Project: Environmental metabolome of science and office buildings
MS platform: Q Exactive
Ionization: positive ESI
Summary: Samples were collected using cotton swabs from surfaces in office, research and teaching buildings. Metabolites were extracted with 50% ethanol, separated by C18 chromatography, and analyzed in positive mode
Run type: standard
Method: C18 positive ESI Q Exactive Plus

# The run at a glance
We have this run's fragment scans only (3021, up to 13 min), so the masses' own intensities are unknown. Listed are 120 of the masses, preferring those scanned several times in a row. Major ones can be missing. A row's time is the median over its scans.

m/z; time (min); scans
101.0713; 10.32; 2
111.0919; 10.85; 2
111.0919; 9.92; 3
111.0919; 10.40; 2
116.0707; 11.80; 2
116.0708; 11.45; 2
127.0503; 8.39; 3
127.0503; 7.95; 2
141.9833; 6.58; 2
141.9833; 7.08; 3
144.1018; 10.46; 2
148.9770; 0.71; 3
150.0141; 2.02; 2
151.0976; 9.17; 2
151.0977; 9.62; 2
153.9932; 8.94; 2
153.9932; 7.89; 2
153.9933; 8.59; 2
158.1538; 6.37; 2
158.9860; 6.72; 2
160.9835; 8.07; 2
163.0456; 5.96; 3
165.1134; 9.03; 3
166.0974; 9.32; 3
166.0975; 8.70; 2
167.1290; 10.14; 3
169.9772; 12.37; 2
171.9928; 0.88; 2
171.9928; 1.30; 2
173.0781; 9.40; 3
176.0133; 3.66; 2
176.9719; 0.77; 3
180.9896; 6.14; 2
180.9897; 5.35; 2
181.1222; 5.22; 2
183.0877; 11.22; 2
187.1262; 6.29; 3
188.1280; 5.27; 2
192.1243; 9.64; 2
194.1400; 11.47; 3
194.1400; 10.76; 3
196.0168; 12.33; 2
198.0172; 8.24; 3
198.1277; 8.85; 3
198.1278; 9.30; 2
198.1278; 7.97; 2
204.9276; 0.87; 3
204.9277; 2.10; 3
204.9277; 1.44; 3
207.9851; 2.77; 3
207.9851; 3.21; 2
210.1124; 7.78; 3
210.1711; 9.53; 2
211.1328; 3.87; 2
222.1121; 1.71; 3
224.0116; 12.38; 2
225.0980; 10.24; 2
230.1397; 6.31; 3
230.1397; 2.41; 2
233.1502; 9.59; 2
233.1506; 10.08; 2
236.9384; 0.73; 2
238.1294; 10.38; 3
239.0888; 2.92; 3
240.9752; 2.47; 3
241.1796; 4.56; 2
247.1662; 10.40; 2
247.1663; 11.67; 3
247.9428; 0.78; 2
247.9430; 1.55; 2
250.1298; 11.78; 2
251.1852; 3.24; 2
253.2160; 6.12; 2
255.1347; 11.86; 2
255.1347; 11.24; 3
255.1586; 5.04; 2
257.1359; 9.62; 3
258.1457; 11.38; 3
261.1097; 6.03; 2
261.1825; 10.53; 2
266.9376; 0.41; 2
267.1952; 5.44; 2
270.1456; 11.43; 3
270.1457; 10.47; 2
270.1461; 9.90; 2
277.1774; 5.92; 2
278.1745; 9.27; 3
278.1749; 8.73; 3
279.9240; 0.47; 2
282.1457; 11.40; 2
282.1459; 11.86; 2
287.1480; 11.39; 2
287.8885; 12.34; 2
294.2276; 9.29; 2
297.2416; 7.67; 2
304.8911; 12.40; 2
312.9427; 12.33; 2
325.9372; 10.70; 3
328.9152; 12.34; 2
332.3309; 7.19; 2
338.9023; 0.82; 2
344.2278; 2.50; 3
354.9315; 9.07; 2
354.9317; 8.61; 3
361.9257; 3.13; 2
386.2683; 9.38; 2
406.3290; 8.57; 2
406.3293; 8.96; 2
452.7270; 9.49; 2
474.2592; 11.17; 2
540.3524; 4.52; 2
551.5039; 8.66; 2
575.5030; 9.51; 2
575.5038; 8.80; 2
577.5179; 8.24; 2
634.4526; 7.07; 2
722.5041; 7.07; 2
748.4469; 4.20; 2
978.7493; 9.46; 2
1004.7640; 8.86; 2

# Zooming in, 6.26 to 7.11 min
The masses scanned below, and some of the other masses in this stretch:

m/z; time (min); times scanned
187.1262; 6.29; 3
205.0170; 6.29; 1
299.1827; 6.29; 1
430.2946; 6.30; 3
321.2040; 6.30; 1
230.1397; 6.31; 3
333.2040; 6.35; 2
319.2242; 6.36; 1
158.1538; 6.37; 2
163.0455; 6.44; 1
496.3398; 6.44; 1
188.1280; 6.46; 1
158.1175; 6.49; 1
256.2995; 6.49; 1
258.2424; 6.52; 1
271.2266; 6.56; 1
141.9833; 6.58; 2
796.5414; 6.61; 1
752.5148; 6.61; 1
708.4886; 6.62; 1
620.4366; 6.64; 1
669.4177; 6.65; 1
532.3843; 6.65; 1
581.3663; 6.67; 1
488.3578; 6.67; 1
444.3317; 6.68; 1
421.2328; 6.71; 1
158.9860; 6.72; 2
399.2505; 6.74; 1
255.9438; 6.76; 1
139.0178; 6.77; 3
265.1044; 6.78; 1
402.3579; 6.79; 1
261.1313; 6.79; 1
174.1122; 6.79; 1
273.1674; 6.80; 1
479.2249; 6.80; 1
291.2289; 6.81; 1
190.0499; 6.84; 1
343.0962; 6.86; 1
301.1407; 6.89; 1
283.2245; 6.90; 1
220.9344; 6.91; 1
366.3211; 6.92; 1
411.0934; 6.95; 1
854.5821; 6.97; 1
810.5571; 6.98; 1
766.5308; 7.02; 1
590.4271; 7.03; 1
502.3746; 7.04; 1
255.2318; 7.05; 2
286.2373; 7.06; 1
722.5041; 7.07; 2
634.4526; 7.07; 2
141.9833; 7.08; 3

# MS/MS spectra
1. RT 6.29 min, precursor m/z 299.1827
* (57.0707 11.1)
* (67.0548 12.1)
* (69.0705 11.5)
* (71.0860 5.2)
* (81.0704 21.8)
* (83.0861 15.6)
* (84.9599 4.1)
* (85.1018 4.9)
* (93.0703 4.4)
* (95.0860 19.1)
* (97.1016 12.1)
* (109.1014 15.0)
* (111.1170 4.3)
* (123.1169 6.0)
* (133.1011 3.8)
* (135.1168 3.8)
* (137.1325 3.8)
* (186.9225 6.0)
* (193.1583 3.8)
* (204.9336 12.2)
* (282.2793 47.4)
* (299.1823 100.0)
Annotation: Fragments with one fitting formula: 137.1325 C10H17+, 135.1168 C10H15+, 133.1011 C10H13+, 123.1169 C9H15+, 111.1170 C8H15+, 109.1014 C8H13+, 97.1016 C7H13+, 95.0860 C7H11+, 93.0703 C7H9+, 85.1018 C6H13+, 83.0861 C6H11+, 81.0704 C6H9+, 71.0860 C5H11+, 69.0705 C5H9+, 67.0548 C5H7+, 57.0707 C4H9+.

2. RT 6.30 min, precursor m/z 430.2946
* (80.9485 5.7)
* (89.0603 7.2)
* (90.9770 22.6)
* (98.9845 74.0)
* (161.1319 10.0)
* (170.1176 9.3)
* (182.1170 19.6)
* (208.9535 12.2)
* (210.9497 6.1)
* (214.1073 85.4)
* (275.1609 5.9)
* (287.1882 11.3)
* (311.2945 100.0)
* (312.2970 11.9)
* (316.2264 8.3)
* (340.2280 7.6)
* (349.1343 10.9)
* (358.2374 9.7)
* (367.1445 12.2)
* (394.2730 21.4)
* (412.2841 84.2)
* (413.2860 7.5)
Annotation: The ion is C26H40NO4+.

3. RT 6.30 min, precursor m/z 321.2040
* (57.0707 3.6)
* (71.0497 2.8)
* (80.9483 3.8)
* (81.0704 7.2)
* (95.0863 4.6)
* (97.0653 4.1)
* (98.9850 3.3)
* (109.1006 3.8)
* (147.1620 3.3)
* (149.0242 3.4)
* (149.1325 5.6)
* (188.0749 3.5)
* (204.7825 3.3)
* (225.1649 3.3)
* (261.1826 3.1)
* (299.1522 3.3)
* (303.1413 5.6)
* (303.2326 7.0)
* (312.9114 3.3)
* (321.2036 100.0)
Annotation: Ion formula probably C17H30NaO4+. This ion alone may not settle the call.
Annotated peaks:
  m/z 57.0707 C4H9+
  m/z 71.0497 C4H7O+
  m/z 81.0704 C6H9+
  m/z 95.0863 C7H11+
  m/z 97.0653 C6H9O+
  m/z 109.1006 C8H13+
  m/z 149.1325 C11H17+
  m/z 225.1649 C17H21+
  m/z 261.1826 C15H26NaO2+ (loss of C2H4O2)
  m/z 321.2036 C17H30NaO4+ precursor

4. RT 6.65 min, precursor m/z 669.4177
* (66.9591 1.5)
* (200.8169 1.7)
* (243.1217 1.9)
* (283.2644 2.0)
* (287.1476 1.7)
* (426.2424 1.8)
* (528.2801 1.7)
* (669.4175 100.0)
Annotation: The ion is C34H62NaO11+. This ion alone may not settle the call.

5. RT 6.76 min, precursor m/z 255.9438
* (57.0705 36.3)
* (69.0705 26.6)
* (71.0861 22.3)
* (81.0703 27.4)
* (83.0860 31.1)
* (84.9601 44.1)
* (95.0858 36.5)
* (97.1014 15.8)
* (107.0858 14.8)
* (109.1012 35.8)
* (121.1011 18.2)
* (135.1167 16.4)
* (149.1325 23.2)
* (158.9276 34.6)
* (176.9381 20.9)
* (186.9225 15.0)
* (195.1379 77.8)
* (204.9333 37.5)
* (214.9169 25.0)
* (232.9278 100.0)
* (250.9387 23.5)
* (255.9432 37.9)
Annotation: No annotation.

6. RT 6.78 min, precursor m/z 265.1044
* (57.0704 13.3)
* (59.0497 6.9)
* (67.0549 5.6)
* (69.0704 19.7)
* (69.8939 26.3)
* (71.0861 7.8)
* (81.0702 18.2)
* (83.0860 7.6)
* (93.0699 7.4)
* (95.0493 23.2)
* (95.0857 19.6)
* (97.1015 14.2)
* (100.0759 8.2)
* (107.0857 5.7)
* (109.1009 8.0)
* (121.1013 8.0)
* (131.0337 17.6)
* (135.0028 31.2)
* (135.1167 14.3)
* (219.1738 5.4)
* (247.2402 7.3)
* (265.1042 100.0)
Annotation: Fragments with one fitting formula: 135.1167 C10H15+, 121.1013 C9H13+, 109.1009 C8H13+, 107.0857 C8H11+, 100.0759 C5H10NO+, 97.1015 C7H13+, 95.0857 C7H11+, 95.0493 C6H7O+, 93.0699 C7H9+, 83.0860 C6H11+, 81.0702 C6H9+, 71.0861 C5H11+, 69.0704 C5H9+, 67.0549 C5H7+, 59.0497 C3H7O+, 57.0704 C4H9+.

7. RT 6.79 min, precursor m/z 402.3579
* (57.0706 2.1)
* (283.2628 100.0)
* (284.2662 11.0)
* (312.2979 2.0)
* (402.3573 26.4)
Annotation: Ion formula probably C23H48NO4+.
Annotated peaks:
  m/z 283.2628 C18H35O2+
  m/z 402.3573 C23H48NO4+ precursor

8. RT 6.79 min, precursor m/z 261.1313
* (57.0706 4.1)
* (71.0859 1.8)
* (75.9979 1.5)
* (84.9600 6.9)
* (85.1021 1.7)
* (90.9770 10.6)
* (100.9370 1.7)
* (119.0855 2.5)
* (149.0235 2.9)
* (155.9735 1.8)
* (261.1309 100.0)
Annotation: Ion formula probably C10H22NaO6+. This ion alone may not settle the call.

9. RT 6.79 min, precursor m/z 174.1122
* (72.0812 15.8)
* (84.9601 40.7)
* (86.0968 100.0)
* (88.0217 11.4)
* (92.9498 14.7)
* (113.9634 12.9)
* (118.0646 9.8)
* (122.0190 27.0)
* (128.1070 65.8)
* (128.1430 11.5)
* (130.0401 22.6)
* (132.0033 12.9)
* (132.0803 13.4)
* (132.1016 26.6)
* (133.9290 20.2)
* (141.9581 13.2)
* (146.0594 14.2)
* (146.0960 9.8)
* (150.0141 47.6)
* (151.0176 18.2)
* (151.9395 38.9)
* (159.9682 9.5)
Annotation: Likely formula C8H15NO3 ([M+H]+, ion C8H16NO3+).

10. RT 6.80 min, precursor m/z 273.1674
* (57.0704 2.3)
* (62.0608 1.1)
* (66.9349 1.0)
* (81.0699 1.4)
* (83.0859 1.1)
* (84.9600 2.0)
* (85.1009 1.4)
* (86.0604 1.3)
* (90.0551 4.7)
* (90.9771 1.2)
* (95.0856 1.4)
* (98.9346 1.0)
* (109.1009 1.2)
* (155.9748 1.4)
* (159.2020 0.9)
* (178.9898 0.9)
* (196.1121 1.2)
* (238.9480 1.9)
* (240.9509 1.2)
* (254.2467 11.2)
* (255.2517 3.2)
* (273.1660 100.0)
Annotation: Fragments with one fitting formula: 109.1009 C8H13+, 95.0856 C7H11+, 86.0604 C4H8NO+, 85.1009 C6H13+, 83.0859 C6H11+, 81.0699 C6H9+, 62.0608 C2H8NO+, 57.0704 C4H9+.

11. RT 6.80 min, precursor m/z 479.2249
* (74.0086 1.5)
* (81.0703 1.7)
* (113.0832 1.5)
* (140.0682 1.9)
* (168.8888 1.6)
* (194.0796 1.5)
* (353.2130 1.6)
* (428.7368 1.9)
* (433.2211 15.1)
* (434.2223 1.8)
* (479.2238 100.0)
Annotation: Ion formula probably C23H36NaO9+. This scan alone may not settle the call.
Annotated peaks:
  m/z 81.0703 C6H9+
  m/z 433.2211 C22H34NaO7+ (loss of CH2O2)
  m/z 479.2238 C23H36NaO9+ precursor

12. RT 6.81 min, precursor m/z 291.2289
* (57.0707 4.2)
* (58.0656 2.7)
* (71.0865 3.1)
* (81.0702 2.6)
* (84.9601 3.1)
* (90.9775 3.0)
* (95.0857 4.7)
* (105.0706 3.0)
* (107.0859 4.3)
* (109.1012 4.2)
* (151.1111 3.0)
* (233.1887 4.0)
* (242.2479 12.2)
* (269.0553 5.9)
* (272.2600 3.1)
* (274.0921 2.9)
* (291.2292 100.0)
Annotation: Ion formula probably C17H32NaO2+. This ion alone may not settle the call.
Annotated peaks:
  m/z 57.0707 C4H9+
  m/z 71.0865 C5H11+
  m/z 81.0702 C6H9+
  m/z 95.0857 C7H11+
  m/z 105.0706 C8H9+
  m/z 107.0859 C8H11+
  m/z 109.1012 C8H13+
  m/z 151.1111 C10H15O+
  m/z 233.1887 C14H26NaO+ (loss of C3H6O)
  m/z 291.2292 C17H32NaO2+ precursor

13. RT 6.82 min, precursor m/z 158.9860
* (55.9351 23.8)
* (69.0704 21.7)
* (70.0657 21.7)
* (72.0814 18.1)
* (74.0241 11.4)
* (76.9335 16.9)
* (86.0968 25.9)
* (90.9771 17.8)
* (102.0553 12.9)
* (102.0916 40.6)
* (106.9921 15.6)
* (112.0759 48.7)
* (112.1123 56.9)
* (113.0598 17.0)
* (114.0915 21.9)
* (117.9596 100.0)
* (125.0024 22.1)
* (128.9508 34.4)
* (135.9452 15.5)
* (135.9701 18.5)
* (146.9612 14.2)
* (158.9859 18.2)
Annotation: Unassigned.

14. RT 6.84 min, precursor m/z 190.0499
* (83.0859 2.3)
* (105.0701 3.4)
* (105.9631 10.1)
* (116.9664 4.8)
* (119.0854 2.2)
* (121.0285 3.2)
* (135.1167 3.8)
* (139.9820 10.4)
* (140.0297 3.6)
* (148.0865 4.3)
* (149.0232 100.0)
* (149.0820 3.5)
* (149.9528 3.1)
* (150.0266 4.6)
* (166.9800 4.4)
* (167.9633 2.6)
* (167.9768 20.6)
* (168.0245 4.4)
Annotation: Ion formula probably C10H8NO3+. This ion alone may not settle the call.
Annotated peaks:
  m/z 149.0232 C8H5O3+ (loss of C2H3N)

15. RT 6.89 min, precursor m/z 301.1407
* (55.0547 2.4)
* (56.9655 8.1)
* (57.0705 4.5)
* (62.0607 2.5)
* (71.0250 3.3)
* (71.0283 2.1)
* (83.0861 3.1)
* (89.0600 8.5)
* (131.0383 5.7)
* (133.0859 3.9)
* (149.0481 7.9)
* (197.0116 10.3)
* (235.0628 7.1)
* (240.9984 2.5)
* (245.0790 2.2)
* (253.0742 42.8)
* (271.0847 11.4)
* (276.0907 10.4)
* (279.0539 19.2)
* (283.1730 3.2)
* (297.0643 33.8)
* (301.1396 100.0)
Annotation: Fragments with one fitting formula: 89.0600 C4H9O2+, 83.0861 C6H11+, 62.0607 C2H8NO+, 57.0705 C4H9+, 55.0547 C4H7+.

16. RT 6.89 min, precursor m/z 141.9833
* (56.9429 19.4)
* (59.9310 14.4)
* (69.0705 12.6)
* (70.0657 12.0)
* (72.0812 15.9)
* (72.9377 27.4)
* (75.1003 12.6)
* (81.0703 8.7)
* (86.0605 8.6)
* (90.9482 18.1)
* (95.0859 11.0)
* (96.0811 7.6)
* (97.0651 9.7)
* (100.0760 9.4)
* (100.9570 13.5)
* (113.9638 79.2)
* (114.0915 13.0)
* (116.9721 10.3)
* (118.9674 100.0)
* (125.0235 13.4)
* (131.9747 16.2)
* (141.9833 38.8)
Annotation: Probably not a sample metabolite as such: chromium adduct ion, CrC2H6N2O2+.

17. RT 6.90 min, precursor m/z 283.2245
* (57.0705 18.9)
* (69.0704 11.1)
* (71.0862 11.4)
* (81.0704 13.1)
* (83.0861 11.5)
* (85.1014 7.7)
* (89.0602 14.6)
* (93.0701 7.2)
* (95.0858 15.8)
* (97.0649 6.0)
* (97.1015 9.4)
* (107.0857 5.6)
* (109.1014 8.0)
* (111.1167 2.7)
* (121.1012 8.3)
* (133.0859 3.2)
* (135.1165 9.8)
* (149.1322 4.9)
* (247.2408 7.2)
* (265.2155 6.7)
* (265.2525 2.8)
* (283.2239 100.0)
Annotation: Ion formula probably C15H32NaO3+. This ion alone may not settle the call.
Annotated peaks:
  m/z 57.0705 C4H9+
  m/z 69.0704 C5H9+
  m/z 71.0862 C5H11+
  m/z 81.0704 C6H9+
  m/z 83.0861 C6H11+
  m/z 85.1014 C6H13+
  m/z 93.0701 C7H9+
  m/z 95.0858 C7H11+
  m/z 97.0649 C6H9O+
  m/z 97.1015 C7H13+
  m/z 107.0857 C8H11+
  m/z 109.1014 C8H13+
  m/z 111.1167 C8H15+
  m/z 121.1012 C9H13+
  m/z 135.1165 C10H15+
  m/z 149.1322 C11H17+
  m/z 265.2155 C15H30NaO2+ (loss of H2O)
  m/z 283.2239 C15H32NaO3+ precursor

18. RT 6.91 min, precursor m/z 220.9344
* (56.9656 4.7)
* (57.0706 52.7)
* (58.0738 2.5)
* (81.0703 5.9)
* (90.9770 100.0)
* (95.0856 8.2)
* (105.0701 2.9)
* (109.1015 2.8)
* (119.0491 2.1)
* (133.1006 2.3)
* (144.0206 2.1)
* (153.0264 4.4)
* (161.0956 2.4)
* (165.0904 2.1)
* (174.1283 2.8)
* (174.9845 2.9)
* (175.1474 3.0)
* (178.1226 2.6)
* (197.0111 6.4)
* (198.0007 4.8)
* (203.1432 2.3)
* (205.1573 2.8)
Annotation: Unknown.

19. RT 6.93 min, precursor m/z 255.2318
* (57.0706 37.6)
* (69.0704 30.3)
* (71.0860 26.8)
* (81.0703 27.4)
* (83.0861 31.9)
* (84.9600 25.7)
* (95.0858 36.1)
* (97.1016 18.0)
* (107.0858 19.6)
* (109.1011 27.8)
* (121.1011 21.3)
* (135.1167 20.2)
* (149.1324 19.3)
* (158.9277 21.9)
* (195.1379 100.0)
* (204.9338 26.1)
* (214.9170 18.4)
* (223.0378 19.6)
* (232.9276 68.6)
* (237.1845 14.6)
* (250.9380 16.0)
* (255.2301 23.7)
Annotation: The ion is C16H31O2+.
Annotated peaks:
  m/z 57.0706 C4H9+
  m/z 69.0704 C5H9+
  m/z 71.0860 C5H11+
  m/z 81.0703 C6H9+
  m/z 83.0861 C6H11+
  m/z 95.0858 C7H11+
  m/z 97.1016 C7H13+
  m/z 107.0858 C8H11+
  m/z 109.1011 C8H13+
  m/z 121.1011 C9H13+
  m/z 135.1167 C10H15+
  m/z 255.2301 C16H31O2+ precursor

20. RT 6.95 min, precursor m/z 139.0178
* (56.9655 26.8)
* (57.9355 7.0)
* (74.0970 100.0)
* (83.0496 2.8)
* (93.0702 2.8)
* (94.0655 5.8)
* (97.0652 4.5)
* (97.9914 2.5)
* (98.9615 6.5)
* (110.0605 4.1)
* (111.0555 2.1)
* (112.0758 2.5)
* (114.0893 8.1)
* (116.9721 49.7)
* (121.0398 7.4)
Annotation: Unassigned.

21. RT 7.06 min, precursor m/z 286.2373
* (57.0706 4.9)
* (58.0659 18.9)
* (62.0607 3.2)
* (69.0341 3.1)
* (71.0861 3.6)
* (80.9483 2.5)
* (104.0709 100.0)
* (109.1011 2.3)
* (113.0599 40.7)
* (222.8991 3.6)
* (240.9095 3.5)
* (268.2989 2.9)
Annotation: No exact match. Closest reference: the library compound, CCCCCCCCCCCC(=O)N1CCCC1C(=O)O ([M+H]+ 298.2377), shifted by -12.0000 (-C). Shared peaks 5, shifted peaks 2. Formula C16H31NO3, [M+H]+. The link is tentative.
Annotated peaks:
  m/z 57.0706 C4H9+
  m/z 58.0659 C3H8N+
  m/z 71.0861 C5H11+
  m/z 104.0709 C4H10NO2+
  m/z 109.1011 C8H13+

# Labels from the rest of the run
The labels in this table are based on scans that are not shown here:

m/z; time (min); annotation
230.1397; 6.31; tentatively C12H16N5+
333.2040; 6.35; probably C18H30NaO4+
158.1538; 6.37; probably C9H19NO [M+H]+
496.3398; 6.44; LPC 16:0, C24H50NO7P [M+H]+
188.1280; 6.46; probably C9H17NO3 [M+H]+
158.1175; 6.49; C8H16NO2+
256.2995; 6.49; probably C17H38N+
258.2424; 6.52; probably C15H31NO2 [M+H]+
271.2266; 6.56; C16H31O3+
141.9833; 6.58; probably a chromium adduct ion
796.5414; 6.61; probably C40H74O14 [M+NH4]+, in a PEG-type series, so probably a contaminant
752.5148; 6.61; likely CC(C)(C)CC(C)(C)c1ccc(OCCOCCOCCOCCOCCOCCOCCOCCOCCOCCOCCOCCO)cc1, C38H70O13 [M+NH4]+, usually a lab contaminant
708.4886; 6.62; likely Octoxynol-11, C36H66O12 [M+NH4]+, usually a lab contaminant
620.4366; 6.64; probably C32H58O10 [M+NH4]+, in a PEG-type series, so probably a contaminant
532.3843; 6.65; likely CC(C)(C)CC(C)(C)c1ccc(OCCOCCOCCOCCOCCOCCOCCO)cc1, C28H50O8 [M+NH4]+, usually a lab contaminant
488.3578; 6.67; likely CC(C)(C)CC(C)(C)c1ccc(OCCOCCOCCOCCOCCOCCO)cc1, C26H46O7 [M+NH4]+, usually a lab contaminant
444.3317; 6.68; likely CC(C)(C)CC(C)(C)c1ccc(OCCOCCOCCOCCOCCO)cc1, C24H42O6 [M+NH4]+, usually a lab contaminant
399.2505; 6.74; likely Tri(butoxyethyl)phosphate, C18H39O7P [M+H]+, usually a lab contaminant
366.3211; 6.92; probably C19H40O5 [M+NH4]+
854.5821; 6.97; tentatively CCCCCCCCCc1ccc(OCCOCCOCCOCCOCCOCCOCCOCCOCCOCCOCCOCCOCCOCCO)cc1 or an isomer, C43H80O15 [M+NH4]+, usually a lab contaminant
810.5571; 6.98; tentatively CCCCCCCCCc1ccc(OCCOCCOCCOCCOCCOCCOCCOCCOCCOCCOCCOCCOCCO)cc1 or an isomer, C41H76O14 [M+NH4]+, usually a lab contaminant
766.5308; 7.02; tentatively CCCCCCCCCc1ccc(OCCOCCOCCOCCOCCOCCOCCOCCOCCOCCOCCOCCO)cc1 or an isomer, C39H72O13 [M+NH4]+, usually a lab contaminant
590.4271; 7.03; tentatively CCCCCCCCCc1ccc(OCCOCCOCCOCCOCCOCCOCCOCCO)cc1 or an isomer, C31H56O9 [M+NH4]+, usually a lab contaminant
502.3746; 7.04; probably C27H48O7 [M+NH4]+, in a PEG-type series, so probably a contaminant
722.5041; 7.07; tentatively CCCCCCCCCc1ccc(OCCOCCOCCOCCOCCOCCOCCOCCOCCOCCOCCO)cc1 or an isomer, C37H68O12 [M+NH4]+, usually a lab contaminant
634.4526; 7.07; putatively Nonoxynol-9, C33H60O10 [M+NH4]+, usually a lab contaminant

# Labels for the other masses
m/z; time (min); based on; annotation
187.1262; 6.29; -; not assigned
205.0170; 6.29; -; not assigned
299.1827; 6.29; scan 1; not assigned
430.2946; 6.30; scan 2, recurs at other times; probably C26H40NO4+ (perhaps background, or a peak's tail)
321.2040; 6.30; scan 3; tentatively C17H30NaO4+
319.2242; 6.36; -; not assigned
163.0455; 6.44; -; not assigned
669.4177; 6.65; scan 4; probably C34H62NaO11+
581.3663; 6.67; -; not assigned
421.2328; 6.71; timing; probably [M+Na]+ of the molecule that gives 399.2505 (likely Tri(butoxyethyl)phosphate), usually a lab contaminant
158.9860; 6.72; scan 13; not assigned
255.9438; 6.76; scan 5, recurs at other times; not assigned (perhaps background, or a peak's tail)
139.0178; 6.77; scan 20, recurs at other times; not assigned (perhaps background, or a peak's tail)
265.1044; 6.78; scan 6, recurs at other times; not assigned (perhaps background, or a peak's tail)
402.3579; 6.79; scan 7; tentatively C23H48NO4+
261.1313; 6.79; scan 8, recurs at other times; tentatively C10H22NaO6+ (perhaps background, or a peak's tail)
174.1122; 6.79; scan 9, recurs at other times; probably C8H15NO3 [M+H]+ (perhaps background, or a peak's tail)
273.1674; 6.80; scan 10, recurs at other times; not assigned (perhaps background, or a peak's tail)
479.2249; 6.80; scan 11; tentatively C23H36NaO9+
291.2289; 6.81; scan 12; tentatively C17H32NaO2+
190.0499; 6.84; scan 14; tentatively C10H8NO3+
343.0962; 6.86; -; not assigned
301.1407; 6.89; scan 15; not assigned
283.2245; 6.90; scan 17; tentatively C15H32NaO3+
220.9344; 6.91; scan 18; not assigned
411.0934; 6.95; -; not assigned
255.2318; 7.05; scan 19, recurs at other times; C16H31O2+ (perhaps background, or a peak's tail)
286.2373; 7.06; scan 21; probably C16H31NO3 [M+H]+
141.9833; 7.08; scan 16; probably a chromium adduct ion

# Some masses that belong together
- At 6.74 min, 2 masses probably come from one molecule, likely Tri(butoxyethyl)phosphate (C18H39O7P), usually a lab contaminant: 399.2505 [M+H]+ and 421.2328 [M+Na]+.